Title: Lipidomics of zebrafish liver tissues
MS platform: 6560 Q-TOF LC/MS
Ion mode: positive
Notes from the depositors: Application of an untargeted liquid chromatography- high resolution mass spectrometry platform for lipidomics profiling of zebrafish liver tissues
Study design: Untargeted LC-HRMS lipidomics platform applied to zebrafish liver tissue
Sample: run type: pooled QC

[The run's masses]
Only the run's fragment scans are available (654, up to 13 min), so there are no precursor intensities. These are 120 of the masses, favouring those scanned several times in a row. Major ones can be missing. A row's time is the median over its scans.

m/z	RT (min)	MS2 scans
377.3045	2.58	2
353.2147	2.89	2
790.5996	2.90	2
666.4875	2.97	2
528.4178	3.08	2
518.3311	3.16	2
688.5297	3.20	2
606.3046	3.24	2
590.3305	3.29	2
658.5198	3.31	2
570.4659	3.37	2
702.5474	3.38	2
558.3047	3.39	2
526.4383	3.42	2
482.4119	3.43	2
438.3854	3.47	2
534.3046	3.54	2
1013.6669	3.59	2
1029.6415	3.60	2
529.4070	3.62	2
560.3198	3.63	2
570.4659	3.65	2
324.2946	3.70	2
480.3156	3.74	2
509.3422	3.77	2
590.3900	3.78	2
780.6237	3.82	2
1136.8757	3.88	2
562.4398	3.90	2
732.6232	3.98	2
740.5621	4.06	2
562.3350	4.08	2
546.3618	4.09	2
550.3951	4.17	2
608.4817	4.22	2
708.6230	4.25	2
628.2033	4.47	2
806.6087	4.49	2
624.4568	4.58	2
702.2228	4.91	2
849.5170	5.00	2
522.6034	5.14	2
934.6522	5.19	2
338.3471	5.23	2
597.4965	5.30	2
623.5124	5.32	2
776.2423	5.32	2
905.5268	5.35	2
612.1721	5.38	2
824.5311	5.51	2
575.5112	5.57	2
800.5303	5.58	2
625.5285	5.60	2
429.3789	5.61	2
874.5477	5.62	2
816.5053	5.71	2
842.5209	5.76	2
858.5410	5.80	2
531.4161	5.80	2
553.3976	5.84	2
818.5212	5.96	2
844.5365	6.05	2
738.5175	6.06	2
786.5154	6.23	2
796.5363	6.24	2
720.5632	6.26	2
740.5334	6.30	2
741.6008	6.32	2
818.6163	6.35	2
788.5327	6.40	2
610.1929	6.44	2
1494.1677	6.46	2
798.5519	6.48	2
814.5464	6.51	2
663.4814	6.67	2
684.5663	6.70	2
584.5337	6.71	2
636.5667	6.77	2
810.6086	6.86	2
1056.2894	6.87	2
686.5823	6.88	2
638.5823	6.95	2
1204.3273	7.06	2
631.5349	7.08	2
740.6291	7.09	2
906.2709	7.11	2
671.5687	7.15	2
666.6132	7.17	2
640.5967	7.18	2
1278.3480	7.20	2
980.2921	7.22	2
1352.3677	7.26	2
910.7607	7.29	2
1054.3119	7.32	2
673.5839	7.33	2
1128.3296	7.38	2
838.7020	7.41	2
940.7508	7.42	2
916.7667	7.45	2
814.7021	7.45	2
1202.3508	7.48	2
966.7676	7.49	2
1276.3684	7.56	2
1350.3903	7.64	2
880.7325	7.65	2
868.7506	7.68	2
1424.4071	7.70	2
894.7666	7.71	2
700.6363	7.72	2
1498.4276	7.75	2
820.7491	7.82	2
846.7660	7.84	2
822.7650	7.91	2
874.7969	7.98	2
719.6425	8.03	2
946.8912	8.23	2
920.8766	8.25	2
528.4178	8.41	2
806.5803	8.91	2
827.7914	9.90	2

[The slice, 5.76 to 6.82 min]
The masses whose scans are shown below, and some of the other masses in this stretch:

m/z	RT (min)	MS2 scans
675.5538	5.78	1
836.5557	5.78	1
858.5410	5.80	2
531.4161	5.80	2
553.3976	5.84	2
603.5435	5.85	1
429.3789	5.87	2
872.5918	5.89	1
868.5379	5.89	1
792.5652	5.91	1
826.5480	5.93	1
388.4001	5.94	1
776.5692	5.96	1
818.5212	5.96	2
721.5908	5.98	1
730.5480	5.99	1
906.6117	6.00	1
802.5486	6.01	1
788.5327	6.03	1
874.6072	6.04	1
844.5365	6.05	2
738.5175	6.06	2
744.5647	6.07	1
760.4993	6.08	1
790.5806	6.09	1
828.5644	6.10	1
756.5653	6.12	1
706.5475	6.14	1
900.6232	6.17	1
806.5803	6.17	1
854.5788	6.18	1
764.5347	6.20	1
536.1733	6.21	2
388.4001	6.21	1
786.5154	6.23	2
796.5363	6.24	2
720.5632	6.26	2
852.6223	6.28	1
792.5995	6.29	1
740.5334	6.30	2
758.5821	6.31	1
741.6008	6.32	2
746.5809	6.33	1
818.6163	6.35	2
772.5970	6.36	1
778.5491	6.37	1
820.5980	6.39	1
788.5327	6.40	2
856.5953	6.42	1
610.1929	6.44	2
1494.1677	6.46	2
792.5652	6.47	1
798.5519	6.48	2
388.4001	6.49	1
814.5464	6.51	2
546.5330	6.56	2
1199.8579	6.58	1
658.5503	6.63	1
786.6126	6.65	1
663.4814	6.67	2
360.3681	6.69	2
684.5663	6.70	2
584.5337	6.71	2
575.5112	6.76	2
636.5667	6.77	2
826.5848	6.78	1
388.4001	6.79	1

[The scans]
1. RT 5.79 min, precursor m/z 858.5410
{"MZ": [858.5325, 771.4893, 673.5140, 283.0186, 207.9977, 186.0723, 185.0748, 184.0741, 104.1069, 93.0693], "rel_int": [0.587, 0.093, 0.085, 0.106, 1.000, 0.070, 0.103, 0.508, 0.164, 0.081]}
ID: Small ions: 104.1069 C5H14NO+, 93.0693 C7H9+. Possible markers: 104.1069 (choline). No confident formula. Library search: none.

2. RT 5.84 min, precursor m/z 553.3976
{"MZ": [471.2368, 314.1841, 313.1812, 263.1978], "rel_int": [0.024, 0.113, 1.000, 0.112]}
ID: C30H58NaO5S+; most likely C30H58O5S as [M+Na]+. No structure assigned. (p = 0.71).
Possible structures for C30H58O5S [M+Na]+ (probability): 37% Didodecyl 3,3'-sulphinylbispropionate, CCCCCCCCCCCCOC(=O)CC[S+]([O-])CCC(=O)OCCCCCCCCCCCC | 63% something else
Peak formulas, by exact mass: 263.1978 = C15H28NaO2+

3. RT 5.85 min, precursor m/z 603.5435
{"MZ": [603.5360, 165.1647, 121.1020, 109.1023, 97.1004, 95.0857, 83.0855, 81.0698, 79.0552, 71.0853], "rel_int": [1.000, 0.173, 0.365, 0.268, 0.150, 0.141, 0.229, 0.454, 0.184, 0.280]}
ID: Best ion formula, uncertain: C39H71O4+. This scan alone may not settle the call. (p = 0.66).
Peak formulas, by exact mass: 71.0853 = C5H11+ | 79.0552 = C6H7+ | 81.0698 = C6H9+ | 83.0855 = C6H11+ | 95.0857 = C7H11+ | 97.1004 = C7H13+ | 121.1020 = C9H13+ | 165.1647 = C12H21+ | 603.5360 = C39H71O4+ precursor

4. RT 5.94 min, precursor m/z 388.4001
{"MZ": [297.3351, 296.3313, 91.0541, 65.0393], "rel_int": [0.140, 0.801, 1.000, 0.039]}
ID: N-Benzyldimethylstearyl ammonium, CCCCCCCCCCCCCCCCCC[N+](C)(C)Cc1ccccc1 or a close isomer (C27H50N, [M]+). (p = 0.96). Class: Benzene and substituted derivatives.
Peak formulas, by exact mass: 91.0541 = C7H7+ | 296.3313 = C20H42N+ (C7H8 lost)

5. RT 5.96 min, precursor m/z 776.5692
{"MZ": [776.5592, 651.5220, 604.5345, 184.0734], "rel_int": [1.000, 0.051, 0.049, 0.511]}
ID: Best ion formula, uncertain: C45H79NO7P+.
Peak formulas, by exact mass: 184.0734 = C5H15NO4P+ | 776.5592 = C45H79NO7P+ precursor

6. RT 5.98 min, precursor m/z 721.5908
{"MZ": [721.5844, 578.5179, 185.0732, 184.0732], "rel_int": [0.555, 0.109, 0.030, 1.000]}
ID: C39H82N2O7P+; most likely C39H81N2O7P as [M+H]+. No structure assigned. (p = 0.84).
Peak formulas, by exact mass: 184.0732 = C5H15NO4P+ | 721.5844 = C39H82N2O7P+ precursor

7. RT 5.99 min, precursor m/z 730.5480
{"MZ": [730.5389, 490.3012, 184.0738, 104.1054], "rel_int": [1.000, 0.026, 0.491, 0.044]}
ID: Best ion formula, uncertain: C40H77NO8P+. (p = 0.70). Class: Glycerophospholipids. This scan alone may not settle the call.
Peak formulas, by exact mass: 184.0738 = C5H15NO4P+ | 730.5389 = C40H77NO8P+ precursor

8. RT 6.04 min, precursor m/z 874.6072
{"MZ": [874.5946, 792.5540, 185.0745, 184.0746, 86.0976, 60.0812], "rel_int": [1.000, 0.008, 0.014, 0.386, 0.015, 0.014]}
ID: Likely the lipid PC 42:8;O (C50H84NO9P, [M+H]+). (p = 0.83)

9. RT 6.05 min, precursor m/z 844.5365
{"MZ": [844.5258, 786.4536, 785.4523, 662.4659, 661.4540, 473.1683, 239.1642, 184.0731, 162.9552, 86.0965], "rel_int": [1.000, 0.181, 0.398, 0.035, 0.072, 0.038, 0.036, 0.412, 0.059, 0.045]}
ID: Precursor loses C3H9N to 785.4523. Small ions: 86.0965 C5H12N+. No confident formula. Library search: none.

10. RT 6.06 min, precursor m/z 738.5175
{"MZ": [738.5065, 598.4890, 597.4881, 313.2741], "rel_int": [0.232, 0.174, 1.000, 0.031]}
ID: Composition C41H73NO8P+; not identified further. (p = 0.99). Class: Glycerophospholipids.
Peak formulas, by exact mass: 597.4881 = C39H65O4+ | 738.5065 = C41H73NO8P+ precursor

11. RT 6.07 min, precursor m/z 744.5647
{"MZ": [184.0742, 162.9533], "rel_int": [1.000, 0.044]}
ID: C41H79NO8P+; most likely C41H78NO8P as [M+H]+. No structure assigned. This scan alone may not settle the call. (p = 0.80)

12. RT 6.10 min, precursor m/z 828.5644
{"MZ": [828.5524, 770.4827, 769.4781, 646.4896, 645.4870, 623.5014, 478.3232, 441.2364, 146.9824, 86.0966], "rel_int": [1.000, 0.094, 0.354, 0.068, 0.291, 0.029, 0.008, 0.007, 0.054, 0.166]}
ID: C46H80NNaO8P+; most likely C46H80NO8P as [M+Na]+. No structure assigned. (p = 0.88). Class: Glycerophospholipids.
Peak formulas, by exact mass: 86.0966 = C5H12N+ | 146.9824 = C2H5NaO4P+ | 769.4781 = C43H71NaO8P+ (C3H9N lost) | 828.5524 = C46H80NNaO8P+ precursor

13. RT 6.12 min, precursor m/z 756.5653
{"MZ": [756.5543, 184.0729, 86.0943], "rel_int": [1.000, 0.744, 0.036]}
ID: C42H79NO8P+; most likely C42H78NO8P as [M+H]+. No structure assigned. (p = 0.88). Class: Glycerophospholipids.
Peak formulas, by exact mass: 184.0729 = C5H15NO4P+ | 756.5543 = C42H79NO8P+ precursor

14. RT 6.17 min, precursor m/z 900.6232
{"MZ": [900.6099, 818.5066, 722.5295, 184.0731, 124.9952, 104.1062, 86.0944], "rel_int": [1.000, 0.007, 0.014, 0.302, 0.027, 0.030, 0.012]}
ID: Best ion formula, uncertain: C52H87NO9P+. (p = 0.71).
Peak formulas, by exact mass: 104.1062 = C5H14NO+ | 184.0731 = C5H15NO4P+ | 900.6099 = C52H87NO9P+ precursor

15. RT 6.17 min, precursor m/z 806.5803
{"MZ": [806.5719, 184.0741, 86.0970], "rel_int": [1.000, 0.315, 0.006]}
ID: Elutes with scan 12, and the two masses fit one molecule, C46H80NO8P, as [M+Na]+ there and [M+H]+ here. So this ion is probably C46H81NO8P+.
Peak formulas, by exact mass: 184.0741 = C5H15NO4P+ | 806.5719 = C46H81NO8P+ precursor

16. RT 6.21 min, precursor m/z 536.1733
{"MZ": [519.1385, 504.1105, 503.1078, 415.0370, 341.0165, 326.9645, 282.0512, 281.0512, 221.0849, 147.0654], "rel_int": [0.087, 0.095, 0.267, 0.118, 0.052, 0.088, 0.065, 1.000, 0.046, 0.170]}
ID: Reads as siloxane background ion. (p = 0.95)

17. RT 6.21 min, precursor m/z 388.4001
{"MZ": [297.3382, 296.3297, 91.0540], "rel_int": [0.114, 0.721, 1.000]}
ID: N-Benzyldimethylstearyl ammonium, CCCCCCCCCCCCCCCCCC[N+](C)(C)Cc1ccccc1 or a close isomer (C27H50N, [M]+). (p = 0.96). Class: Benzene and substituted derivatives.
Peak formulas, by exact mass: 91.0540 = C7H7+ | 296.3297 = C20H42N+ (C7H8 lost)

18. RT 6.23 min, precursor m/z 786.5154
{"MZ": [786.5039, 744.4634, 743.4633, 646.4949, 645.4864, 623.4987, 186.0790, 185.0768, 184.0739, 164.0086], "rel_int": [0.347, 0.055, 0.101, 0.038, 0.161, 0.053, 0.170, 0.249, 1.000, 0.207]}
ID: Best ion formula, uncertain: C43H74NNaO8P+. (p = 0.66).
Peak formulas, by exact mass: 164.0086 = C2H8NNaO4P+ | 743.4633 = C41H69NaO8P+ (C2H5N lost) | 786.5039 = C43H74NNaO8P+ precursor

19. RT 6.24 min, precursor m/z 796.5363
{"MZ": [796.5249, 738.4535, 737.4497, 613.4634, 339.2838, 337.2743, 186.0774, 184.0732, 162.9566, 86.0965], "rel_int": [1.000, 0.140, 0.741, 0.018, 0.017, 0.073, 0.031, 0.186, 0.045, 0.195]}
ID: Best ion formula, uncertain: C42H80KNO8P+. (p = 0.50).
Peak formulas, by exact mass: 86.0965 = C5H12N+ | 337.2743 = C21H37O3+ | 737.4497 = C39H71KO8P+ (C3H9N lost) | 796.5249 = C42H80KNO8P+ precursor

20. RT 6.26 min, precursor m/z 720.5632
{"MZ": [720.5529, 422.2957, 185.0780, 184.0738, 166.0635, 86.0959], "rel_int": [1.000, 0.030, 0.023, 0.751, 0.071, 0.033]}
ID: PC 31:0, C39H78NO8P, [M+H]+; phosphatidylcholine by its class-specific fragments.
Peak formulas, by exact mass: 86.0959 = C5H12N+ | 166.0635 = C5H13NO3P+ | 184.0738 = C5H15NO4P+ | 720.5529 = C39H79NO8P+ precursor

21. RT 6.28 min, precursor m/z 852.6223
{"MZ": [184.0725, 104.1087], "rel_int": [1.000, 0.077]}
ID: Tentatively the lipid PC 40:5;O (C48H86NO9P, [M+H]+). This scan alone may not settle the call. (p = 0.68).
Peak formulas, by exact mass: 184.0725 = C5H15NO4P+

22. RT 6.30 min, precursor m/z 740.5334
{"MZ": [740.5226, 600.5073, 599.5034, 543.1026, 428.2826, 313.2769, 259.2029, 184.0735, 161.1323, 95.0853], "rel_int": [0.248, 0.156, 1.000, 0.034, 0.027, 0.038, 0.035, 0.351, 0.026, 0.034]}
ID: C41H75NO8P+; most likely C41H74NO8P as [M+H]+. No structure assigned. (p = 0.95). Class: Glycerophospholipids.
Peak formulas, by exact mass: 184.0735 = C5H15NO4P+ | 599.5034 = C39H67O4+ | 740.5226 = C41H75NO8P+ precursor

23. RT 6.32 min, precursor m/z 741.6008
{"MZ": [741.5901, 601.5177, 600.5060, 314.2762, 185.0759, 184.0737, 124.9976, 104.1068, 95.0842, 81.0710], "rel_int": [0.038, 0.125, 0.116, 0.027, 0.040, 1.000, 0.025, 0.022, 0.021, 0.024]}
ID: C42H82N2O6P+; most likely C42H81N2O6P as [M+H]+. No structure assigned. (p = 0.78).
Peak formulas, by exact mass: 184.0737 = C5H15NO4P+ | 741.5901 = C42H82N2O6P+ precursor

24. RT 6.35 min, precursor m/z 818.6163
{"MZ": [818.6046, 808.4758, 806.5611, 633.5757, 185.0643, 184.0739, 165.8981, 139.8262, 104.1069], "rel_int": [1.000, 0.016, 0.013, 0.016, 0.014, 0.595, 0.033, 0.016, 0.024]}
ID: Level 3: PC O-40:7 | C48H84NO7P | [M+H]+.
Peak formulas, by exact mass: 184.0739 = C5H15NO4P+ | 818.6046 = C48H85NO7P+ precursor

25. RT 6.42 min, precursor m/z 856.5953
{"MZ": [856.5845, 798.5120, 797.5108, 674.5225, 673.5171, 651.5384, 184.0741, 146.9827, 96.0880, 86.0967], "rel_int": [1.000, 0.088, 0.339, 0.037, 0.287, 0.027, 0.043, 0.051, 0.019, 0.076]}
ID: C48H84NNaO8P+; most likely C48H84NO8P as [M+Na]+. No structure assigned. (p = 0.84). Class: Glycerophospholipids.
Peak formulas, by exact mass: 86.0967 = C5H12N+ | 146.9827 = C2H5NaO4P+ | 797.5108 = C45H75NaO8P+ (C3H9N lost) | 856.5845 = C48H84NNaO8P+ precursor

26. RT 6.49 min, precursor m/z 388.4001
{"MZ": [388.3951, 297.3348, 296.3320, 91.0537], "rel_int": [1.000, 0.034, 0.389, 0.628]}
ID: N-Benzyldimethylstearyl ammonium, CCCCCCCCCCCCCCCCCC[N+](C)(C)Cc1ccccc1 or a close isomer (C27H50N, [M]+). (p = 0.96). Class: Benzene and substituted derivatives.
Peak formulas, by exact mass: 91.0537 = C7H7+ | 296.3320 = C20H42N+ (C7H8 lost) | 388.3951 = C27H50N+ precursor

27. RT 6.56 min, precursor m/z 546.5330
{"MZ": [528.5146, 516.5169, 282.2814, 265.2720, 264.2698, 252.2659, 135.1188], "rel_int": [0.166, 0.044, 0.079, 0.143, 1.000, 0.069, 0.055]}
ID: C36H68NO2+; most likely C36H69NO3 as [M+H-H2O]+. No structure assigned. (p = 1.00). Class: Sphingolipids.
Peak formulas, by exact mass: 264.2698 = C18H34N+ | 528.5146 = C36H66NO+ (H2O lost)

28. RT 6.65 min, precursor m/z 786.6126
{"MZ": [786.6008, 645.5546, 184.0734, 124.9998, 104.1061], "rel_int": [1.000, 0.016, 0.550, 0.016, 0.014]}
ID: Best ion formula, uncertain: C44H85NO8P+. This scan alone may not settle the call. (p = 0.81).
Peak formulas, by exact mass: 184.0734 = C5H15NO4P+ | 786.6008 = C44H85NO8P+ precursor

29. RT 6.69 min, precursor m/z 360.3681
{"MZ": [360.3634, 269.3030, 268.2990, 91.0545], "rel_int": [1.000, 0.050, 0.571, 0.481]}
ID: Cetalkonium, CCCCCCCCCCCCCCCC[N+](C)(C)Cc1ccccc1 or a close isomer (C25H46N, [M]+). (p = 0.96). Class: Benzene and substituted derivatives.
Possible structures for C25H46N [M]+ (probability): 48% Cetalkonium, CCCCCCCCCCCCCCCC[N+](C)(C)Cc1ccccc1 | 52% something else
Peak formulas, by exact mass: 91.0545 = C7H7+ | 268.2990 = C18H38N+ (C7H8 lost) | 360.3634 = C25H46N+ precursor

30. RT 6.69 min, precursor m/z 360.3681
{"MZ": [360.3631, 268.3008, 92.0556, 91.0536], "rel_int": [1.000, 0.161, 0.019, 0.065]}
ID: Cetalkonium, CCCCCCCCCCCCCCCC[N+](C)(C)Cc1ccccc1 or a close isomer (C25H46N, [M]+). (p = 0.96). Class: Benzene and substituted derivatives.
Possible structures for C25H46N [M]+ (probability): 48% Cetalkonium, CCCCCCCCCCCCCCCC[N+](C)(C)Cc1ccccc1 | 52% something else
Peak formulas, by exact mass: 91.0536 = C7H7+ | 268.3008 = C18H38N+ (C7H8 lost) | 360.3631 = C25H46N+ precursor

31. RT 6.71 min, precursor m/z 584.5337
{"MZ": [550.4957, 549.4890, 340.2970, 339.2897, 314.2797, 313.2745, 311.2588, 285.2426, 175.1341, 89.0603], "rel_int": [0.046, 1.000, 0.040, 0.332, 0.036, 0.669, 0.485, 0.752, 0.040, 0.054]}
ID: C35H70NO5+; most likely C35H66O5 as [M+NH4]+. No structure assigned. (p = 0.99). Class: Glycerolipids.
Peak formulas, by exact mass: 285.2426 = C17H33O3+ | 311.2588 = C19H35O3+ | 313.2745 = C19H37O3+ | 339.2897 = C21H39O3+ | 549.4890 = C35H65O4+ (H2O + NH3 lost)

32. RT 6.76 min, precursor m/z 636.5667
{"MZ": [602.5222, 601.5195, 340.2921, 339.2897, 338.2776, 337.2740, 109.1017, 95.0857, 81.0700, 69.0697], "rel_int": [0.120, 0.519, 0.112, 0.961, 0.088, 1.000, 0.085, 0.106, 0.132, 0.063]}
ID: C39H74NO5+; most likely C39H70O5 as [M+NH4]+. No structure assigned. (p = 0.97). Class: Glycerolipids.
Peak formulas, by exact mass: 69.0697 = C5H9+ | 81.0700 = C6H9+ | 95.0857 = C7H11+ | 109.1017 = C8H13+ | 337.2740 = C21H37O3+ | 339.2897 = C21H39O3+ | 601.5195 = C39H69O4+ (H2O + NH3 lost)

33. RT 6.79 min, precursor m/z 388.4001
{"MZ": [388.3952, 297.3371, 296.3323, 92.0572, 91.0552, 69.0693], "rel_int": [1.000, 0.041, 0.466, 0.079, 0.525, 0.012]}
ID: N-Benzyldimethylstearyl ammonium, CCCCCCCCCCCCCCCCCC[N+](C)(C)Cc1ccccc1 or a close isomer (C27H50N, [M]+). (p = 0.96). Class: Benzene and substituted derivatives.
Peak formulas, by exact mass: 91.0552 = C7H7+ | 296.3323 = C20H42N+ (C7H8 lost) | 388.3952 = C27H50N+ precursor

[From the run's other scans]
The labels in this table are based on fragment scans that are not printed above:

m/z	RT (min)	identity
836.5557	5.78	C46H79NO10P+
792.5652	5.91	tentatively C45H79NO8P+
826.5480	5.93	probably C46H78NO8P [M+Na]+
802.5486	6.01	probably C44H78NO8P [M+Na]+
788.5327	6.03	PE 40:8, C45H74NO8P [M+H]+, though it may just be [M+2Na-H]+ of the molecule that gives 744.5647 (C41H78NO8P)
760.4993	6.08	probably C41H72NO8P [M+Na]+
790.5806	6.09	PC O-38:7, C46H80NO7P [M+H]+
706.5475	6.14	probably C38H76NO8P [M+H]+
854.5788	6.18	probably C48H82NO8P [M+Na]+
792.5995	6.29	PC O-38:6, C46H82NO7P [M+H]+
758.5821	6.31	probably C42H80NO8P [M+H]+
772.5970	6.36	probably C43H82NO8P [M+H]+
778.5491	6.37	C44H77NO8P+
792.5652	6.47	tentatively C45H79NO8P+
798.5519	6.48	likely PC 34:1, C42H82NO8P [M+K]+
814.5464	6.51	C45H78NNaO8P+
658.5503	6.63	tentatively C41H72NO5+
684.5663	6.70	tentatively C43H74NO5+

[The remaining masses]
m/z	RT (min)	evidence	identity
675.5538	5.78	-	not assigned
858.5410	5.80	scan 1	not assigned
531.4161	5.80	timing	probably [M+H]+ of the molecule that gives 553.3976 (C30H58O5S)
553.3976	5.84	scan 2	probably C30H58O5S [M+Na]+
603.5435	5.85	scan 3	tentatively C39H71O4+
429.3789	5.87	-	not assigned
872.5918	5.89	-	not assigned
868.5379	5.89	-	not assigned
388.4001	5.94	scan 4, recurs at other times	N-Benzyldimethylstearyl ammonium or an isomer, C27H50N [M]+, usually a lab contaminant (perhaps background, or a peak's tail)
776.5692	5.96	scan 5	tentatively C45H79NO7P+
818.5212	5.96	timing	probably [M+K]+ of the molecule that gives 802.5486 (C44H78NO8P)
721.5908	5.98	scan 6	probably C39H81N2O7P [M+H]+
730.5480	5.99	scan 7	tentatively C40H77NO8P+
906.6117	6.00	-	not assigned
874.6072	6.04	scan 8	likely PC 42:8;O, C50H84NO9P [M+H]+
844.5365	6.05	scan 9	not assigned
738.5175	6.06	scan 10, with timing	probably [M+H]+ of the molecule that gives 760.4993 (C41H72NO8P)
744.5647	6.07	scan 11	probably C41H78NO8P [M+H]+
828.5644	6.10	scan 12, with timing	probably [M+Na]+ of the molecule that gives 806.5803 (C46H80NO8P)
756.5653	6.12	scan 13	probably C42H78NO8P [M+H]+
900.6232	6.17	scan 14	tentatively C52H87NO9P+
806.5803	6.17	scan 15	probably C46H80NO8P [M+H]+
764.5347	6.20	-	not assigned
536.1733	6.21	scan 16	probably a siloxane background ion
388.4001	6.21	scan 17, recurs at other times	N-Benzyldimethylstearyl ammonium or an isomer, C27H50N [M]+, usually a lab contaminant (perhaps background, or a peak's tail)
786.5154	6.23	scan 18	tentatively C43H74NNaO8P+
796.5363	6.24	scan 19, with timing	probably [M+K]+ of the molecule that gives 758.5821 (C42H80NO8P)
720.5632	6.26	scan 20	PC 31:0, C39H78NO8P [M+H]+
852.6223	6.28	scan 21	tentatively PC 40:5;O, C48H86NO9P [M+H]+
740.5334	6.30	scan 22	probably C41H74NO8P [M+H]+
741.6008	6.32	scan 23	probably C42H81N2O6P [M+H]+
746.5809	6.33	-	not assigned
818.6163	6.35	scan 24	PC O-40:7, C48H84NO7P [M+H]+
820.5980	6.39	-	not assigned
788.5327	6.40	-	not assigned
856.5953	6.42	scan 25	probably C48H84NO8P [M+Na]+
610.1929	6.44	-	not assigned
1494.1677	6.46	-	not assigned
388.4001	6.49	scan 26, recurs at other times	N-Benzyldimethylstearyl ammonium or an isomer, C27H50N [M]+, usually a lab contaminant (perhaps background, or a peak's tail)
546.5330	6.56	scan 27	probably C36H69NO3 [M+H-H2O]+
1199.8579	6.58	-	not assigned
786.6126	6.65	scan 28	tentatively C44H85NO8P+
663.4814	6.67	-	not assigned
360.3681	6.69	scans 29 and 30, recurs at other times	Cetalkonium or an isomer, C25H46N [M]+, usually a lab contaminant (perhaps background, or a peak's tail)
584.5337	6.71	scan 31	probably C35H66O5 [M+NH4]+
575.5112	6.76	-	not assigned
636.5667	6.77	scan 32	probably C39H70O5 [M+NH4]+
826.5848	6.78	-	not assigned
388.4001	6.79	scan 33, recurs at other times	N-Benzyldimethylstearyl ammonium or an isomer, C27H50N [M]+, usually a lab contaminant (perhaps background, or a peak's tail)

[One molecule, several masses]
- At 5.84 min, 2 masses probably come from one molecule, C30H58O5S: 553.3976 [M+Na]+ and 531.4161 [M+H]+.
- At 6.01 min, 2 masses probably come from one molecule, C44H78NO8P: 802.5486 [M+Na]+ and 818.5212 [M+K]+.
- At 6.08 min, 2 masses probably come from one molecule, C41H72NO8P: 760.4993 [M+Na]+ and 738.5175 [M+H]+.
- At 6.17 min, 2 masses probably come from one molecule, C46H80NO8P: 806.5803 [M+H]+ and 828.5644 [M+Na]+.
- At 6.31 min, 2 masses probably come from one molecule, C42H80NO8P: 758.5821 [M+H]+ and 796.5363 [M+K]+.